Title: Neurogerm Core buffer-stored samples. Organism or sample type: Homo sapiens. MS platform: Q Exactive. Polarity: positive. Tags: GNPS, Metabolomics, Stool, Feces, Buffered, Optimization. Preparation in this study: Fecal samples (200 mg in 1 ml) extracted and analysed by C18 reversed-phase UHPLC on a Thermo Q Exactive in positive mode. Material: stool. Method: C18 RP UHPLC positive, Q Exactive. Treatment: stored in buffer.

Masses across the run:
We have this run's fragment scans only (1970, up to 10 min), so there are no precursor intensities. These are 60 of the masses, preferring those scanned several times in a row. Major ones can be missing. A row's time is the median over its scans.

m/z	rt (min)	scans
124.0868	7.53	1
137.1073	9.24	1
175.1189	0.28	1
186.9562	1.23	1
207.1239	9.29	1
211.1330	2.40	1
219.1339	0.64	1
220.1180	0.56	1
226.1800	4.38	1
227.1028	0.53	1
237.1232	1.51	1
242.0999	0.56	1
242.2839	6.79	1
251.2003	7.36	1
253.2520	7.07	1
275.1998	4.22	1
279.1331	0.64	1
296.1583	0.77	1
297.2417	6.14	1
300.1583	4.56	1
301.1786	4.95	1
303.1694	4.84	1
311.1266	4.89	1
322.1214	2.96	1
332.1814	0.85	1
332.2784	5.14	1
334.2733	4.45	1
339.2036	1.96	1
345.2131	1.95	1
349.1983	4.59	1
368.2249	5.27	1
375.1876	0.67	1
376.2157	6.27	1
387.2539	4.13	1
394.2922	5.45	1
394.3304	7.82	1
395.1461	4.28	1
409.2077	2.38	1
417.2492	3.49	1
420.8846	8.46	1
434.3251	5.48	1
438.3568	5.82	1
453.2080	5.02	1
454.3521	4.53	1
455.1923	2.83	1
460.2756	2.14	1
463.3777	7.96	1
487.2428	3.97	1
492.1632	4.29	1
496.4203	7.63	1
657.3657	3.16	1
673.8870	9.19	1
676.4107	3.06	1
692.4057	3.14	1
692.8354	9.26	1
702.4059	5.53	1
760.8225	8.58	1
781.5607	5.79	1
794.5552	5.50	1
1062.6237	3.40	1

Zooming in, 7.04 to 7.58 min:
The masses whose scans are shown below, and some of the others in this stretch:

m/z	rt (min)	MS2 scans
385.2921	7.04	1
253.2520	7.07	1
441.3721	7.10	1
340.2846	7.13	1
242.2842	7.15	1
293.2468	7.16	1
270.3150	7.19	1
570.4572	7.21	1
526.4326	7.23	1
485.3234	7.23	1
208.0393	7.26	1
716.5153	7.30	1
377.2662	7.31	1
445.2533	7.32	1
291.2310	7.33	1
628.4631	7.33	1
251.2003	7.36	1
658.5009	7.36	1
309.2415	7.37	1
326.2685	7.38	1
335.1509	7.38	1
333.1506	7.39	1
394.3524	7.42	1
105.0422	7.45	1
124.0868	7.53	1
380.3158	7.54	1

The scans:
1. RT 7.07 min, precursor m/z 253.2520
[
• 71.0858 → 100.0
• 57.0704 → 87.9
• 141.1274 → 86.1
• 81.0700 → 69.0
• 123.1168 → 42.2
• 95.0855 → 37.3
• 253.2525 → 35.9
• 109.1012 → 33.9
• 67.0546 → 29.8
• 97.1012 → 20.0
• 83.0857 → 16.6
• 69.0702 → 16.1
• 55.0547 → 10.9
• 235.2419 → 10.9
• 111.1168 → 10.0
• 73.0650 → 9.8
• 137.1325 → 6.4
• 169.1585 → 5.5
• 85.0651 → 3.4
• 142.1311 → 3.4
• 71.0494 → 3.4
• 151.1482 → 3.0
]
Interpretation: The ion is C17H33O+. Likely class: Fatty Acyls.
Fragment ions: 55.0547: C4H7+; 57.0704: C4H9+; 67.0546: C5H7+; 69.0702: C5H9+; 71.0858: C5H11+; 73.0650: C4H9O+; 81.0700: C6H9+; 83.0857: C6H11+; 95.0855: C7H11+; 97.1012: C7H13+; 109.1012: C8H13+; 111.1168: C8H15+; 123.1168: C9H15+; 137.1325: C10H17+; 141.1274: C9H17O+; 169.1585: C11H21O+ (loss of C6H12); 235.2419: C17H31+ (loss of H2O); 253.2525: C17H33O+ precursor

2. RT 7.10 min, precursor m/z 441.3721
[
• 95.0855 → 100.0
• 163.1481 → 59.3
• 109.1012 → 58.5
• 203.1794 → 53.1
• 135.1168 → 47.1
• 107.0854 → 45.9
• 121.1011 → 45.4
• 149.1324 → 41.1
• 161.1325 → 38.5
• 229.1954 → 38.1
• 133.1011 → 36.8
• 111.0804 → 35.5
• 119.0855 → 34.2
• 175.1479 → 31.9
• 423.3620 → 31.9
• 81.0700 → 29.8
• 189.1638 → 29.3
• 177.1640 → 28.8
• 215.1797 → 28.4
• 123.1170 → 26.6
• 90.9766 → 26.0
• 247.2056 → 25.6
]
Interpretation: The ion is C30H49O2+. Likely class: Prenol lipids.
Fragment ions: 81.0700: C6H9+; 95.0855: C7H11+; 107.0854: C8H11+; 109.1012: C8H13+; 111.0804: C7H11O+; 119.0855: C9H11+; 121.1011: C9H13+; 123.1170: C9H15+; 133.1011: C10H13+; 135.1168: C10H15+; 149.1324: C11H17+; 161.1325: C12H17+; 163.1481: C12H19+; 175.1479: C13H19+; 177.1640: C13H21+; 189.1638: C14H21+; 203.1794: C15H23+; 215.1797: C16H23+; 229.1954: C17H25+; 247.2056: C17H27O+; 423.3620: C30H47O+ (loss of H2O)

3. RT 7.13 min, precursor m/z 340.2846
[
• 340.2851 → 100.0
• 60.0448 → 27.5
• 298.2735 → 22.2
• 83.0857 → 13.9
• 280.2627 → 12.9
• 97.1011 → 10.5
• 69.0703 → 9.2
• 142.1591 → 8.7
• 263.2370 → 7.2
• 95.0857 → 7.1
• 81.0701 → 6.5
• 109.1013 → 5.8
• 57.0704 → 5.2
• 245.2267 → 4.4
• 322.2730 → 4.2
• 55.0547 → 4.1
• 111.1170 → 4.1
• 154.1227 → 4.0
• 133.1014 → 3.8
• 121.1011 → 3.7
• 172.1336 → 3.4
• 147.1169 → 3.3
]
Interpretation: Likely formula C20H37NO3 ([M+H]+, ion C20H38NO3+). Likely class: Fatty Acyls.
Fragment ions: 55.0547: C4H7+; 57.0704: C4H9+; 60.0448: C2H6NO+; 69.0703: C5H9+; 81.0701: C6H9+; 83.0857: C6H11+; 95.0857: C7H11+; 97.1011: C7H13+; 109.1013: C8H13+; 111.1170: C8H15+; 121.1011: C9H13+; 133.1014: C10H13+; 142.1591: C9H20N+; 147.1169: C11H15+; 154.1227: C9H16NO+; 172.1336: C9H18NO2+; 245.2267: C18H29+; 263.2370: C18H31O+ (loss of C2H7NO2); 280.2627: C18H34NO+ (loss of C2H4O2); 298.2735: C18H36NO2+ (loss of C2H2O); 322.2730: C20H36NO2+ (loss of H2O); 340.2851: C20H38NO3+ precursor

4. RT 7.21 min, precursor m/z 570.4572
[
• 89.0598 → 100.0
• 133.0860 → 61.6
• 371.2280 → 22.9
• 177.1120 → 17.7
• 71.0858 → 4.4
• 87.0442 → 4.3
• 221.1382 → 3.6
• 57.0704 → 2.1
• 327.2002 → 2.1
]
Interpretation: Likely formula C29H60O9 ([M+NH4]+, ion C29H64NO9+). Likely class: Organooxygen compounds.
Fragment ions: 71.0858: C5H11+; 87.0442: C4H7O2+; 89.0598: C4H9O2+; 133.0860: C6H13O3+; 177.1120: C8H17O4+; 371.2280: C16H35O9+
Candidates for C29H60O9 [M+NH4]+, with the chance of each: CCCCCCCCCCCC(C)OCCOCCOCCOCCOCCOCCOCCOCCO 0.26; CCCCCCCCCCCCCOCCOCCOCCOCCOCCOCCOCCOCCO 0.14; CCCCCCCCCCC(CC)OCCOCCOCCOCCOCCOCCOCCOCCO (in silico) 0.04; CCCCCCC(CCCCCC)OCCOCCOCCOCCOCCOCCOCCOCCO (in silico) 0.03; none of these 0.53

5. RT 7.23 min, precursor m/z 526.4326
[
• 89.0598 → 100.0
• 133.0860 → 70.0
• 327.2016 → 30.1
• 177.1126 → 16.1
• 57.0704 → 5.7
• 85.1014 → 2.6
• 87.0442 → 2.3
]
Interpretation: Likely formula C27H56O8 ([M+NH4]+, ion C27H60NO8+). Likely class: Organooxygen compounds.
Fragment ions: 57.0704: C4H9+; 327.2016: C14H31O8+
Candidates for C27H56O8 [M+NH4]+, with the chance of each: CCCCCCCCCCCCCOCCOCCOCCOCCOCCOCCOCCO 0.19; CCCCCCCCCCCC(C)OCCOCCOCCOCCOCCOCCOCCO (in silico) 0.10; none of these 0.71

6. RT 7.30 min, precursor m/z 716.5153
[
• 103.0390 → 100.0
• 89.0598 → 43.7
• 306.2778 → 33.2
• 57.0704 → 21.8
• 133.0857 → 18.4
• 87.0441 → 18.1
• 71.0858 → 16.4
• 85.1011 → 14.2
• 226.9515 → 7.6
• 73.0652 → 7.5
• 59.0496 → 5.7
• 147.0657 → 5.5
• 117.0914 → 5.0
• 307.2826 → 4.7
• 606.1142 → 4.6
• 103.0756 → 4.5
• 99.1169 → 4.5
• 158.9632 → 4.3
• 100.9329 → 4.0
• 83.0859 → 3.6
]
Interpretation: The ion is C35H74NO13+. Likely class: Carboxylic acids and derivatives.
Fragment ions: 57.0704: C4H9+; 59.0496: C3H7O+; 71.0858: C5H11+; 73.0652: C4H9O+; 85.1011: C6H13+; 87.0441: C4H7O2+; 89.0598: C4H9O2+; 99.1169: C7H15+; 103.0390: C4H7O3+; 103.0756: C5H11O2+; 117.0914: C6H13O2+; 133.0857: C6H13O3+; 147.0657: C6H11O4+; 306.2778: C20H36NO+

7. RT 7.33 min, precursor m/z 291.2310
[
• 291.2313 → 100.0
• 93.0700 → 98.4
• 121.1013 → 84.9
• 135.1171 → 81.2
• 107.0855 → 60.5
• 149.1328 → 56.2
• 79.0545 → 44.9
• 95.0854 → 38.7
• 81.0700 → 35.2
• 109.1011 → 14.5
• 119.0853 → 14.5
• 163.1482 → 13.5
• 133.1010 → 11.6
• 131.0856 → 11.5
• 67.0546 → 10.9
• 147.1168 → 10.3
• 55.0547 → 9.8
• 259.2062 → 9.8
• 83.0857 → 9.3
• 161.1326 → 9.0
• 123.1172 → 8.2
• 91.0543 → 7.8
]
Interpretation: The ion is C19H31O2+. Likely class: Fatty Acyls.
Fragment ions: 55.0547: C4H7+; 67.0546: C5H7+; 79.0545: C6H7+; 81.0700: C6H9+; 83.0857: C6H11+; 91.0543: C7H7+; 93.0700: C7H9+; 95.0854: C7H11+; 107.0855: C8H11+; 109.1011: C8H13+; 119.0853: C9H11+; 121.1013: C9H13+; 123.1172: C9H15+; 131.0856: C10H11+; 133.1010: C10H13+; 135.1171: C10H15+; 147.1168: C11H15+; 149.1328: C11H17+; 161.1326: C12H17+; 163.1482: C12H19+; 259.2062: C18H27O+ (loss of CH4O); 291.2313: C19H31O2+ precursor

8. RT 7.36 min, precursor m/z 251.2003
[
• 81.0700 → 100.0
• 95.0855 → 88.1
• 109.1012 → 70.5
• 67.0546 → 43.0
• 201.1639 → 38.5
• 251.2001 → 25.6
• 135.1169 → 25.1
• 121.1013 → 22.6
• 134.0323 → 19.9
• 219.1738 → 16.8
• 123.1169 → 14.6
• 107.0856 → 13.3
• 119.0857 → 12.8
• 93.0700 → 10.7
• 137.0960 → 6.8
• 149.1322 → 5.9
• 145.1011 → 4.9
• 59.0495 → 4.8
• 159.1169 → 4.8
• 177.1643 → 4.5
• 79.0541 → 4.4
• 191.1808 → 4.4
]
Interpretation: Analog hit: FA 18:2;O methyl ester | [M+H-H2O]+ | delta -42.0470 | -C3H6. 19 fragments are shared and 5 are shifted. Ion formula C16H27O2+. Treat the relationship as a lead only.
Fragment ions: 67.0546: C5H7+; 79.0541: C6H7+; 81.0700: C6H9+; 93.0700: C7H9+; 95.0855: C7H11+; 107.0856: C8H11+; 109.1012: C8H13+; 119.0857: C9H11+; 121.1013: C9H13+; 123.1169: C9H15+; 135.1169: C10H15+; 149.1322: C11H17+; 201.1639: C15H21+; 219.1738: C15H23O+ (loss of CH4O); 251.2001: C16H27O2+ precursor

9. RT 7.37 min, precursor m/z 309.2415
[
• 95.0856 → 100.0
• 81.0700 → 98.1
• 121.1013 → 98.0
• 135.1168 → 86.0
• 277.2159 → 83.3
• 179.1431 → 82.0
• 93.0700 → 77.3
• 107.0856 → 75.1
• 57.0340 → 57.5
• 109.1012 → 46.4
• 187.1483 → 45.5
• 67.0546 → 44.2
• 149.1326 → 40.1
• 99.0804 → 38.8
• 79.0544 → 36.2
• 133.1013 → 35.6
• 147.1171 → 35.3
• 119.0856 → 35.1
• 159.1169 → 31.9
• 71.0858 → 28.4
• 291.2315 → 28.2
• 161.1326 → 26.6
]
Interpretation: The ion is C19H33O3+. Likely class: Fatty Acyls.
Fragment ions: 57.0340: C3H5O+; 67.0546: C5H7+; 71.0858: C5H11+; 79.0544: C6H7+; 81.0700: C6H9+; 93.0700: C7H9+; 95.0856: C7H11+; 99.0804: C6H11O+; 107.0856: C8H11+; 109.1012: C8H13+; 119.0856: C9H11+; 121.1013: C9H13+; 133.1013: C10H13+; 135.1168: C10H15+; 147.1171: C11H15+; 149.1326: C11H17+; 159.1169: C12H15+; 161.1326: C12H17+; 179.1431: C12H19O+; 277.2159: C18H29O2+ (loss of CH4O); 291.2315: C19H31O2+ (loss of H2O)

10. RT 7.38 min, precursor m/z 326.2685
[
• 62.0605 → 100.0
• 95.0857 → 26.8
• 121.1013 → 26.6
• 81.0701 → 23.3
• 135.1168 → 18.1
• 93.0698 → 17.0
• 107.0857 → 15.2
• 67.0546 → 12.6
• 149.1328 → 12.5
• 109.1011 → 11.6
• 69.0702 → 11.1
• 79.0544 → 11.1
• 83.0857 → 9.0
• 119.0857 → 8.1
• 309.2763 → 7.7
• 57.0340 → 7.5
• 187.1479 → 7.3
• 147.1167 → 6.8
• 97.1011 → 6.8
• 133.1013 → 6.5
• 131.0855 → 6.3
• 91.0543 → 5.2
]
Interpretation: The ion is C19H36NO3+.
Fragment ions: 57.0340: C3H5O+; 62.0605: C2H8NO+; 67.0546: C5H7+; 69.0702: C5H9+; 79.0544: C6H7+; 81.0701: C6H9+; 83.0857: C6H11+; 91.0543: C7H7+; 93.0698: C7H9+; 95.0857: C7H11+; 97.1011: C7H13+; 107.0857: C8H11+; 109.1011: C8H13+; 119.0857: C9H11+; 121.1013: C9H13+; 131.0855: C10H11+; 133.1013: C10H13+; 135.1168: C10H15+; 147.1167: C11H15+; 149.1328: C11H17+

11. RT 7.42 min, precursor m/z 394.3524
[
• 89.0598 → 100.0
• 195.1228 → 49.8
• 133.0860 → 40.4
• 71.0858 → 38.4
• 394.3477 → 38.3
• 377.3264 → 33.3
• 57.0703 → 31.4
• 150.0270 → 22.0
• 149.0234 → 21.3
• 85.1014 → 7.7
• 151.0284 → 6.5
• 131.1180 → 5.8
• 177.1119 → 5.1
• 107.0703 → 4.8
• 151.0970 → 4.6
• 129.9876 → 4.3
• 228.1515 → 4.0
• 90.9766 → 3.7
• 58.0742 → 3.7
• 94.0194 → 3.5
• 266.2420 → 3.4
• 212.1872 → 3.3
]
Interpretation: Likely formula C21H44O5 ([M+NH4]+, ion C21H48NO5+). Likely class: Organooxygen compounds.
Fragment ions: 57.0703: C4H9+; 71.0858: C5H11+; 85.1014: C6H13+; 107.0703: C4H11O3+; 151.0970: C6H15O4+; 195.1228: C8H19O5+; 377.3264: C21H45O5+ (loss of NH3)

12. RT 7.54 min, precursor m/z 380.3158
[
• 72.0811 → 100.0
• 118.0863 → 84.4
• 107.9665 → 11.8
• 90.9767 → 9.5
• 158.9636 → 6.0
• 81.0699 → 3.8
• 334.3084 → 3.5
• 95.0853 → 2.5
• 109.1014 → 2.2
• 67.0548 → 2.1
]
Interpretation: Likely formula C23H41NO3 ([M+H]+, ion C23H42NO3+). Likely class: Carboxylic acids and derivatives.
Fragment ions: 72.0811: C4H10N+; 118.0863: C5H12NO2+

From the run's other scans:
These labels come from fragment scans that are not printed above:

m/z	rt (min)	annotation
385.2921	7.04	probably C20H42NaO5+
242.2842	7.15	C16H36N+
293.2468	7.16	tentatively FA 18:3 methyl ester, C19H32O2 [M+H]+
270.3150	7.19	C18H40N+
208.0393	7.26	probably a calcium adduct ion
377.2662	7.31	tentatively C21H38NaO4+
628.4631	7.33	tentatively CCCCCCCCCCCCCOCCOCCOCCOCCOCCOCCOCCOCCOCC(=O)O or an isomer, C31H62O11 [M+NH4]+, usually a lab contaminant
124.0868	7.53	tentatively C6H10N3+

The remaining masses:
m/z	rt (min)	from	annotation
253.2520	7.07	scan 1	C17H33O+
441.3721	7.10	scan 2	C30H49O2+
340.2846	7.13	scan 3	probably C20H37NO3 [M+H]+
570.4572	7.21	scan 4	probably C29H60O9 [M+NH4]+
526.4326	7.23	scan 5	probably C27H56O8 [M+NH4]+
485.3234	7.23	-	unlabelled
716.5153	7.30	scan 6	C35H74NO13+
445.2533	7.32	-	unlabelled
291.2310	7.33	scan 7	C19H31O2+
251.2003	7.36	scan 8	C16H27O2+
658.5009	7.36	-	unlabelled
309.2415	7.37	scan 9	C19H33O3+
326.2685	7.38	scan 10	C19H36NO3+
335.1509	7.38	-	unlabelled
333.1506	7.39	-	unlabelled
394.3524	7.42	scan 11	probably C21H44O5 [M+NH4]+
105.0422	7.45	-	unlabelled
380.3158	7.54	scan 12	probably C23H41NO3 [M+H]+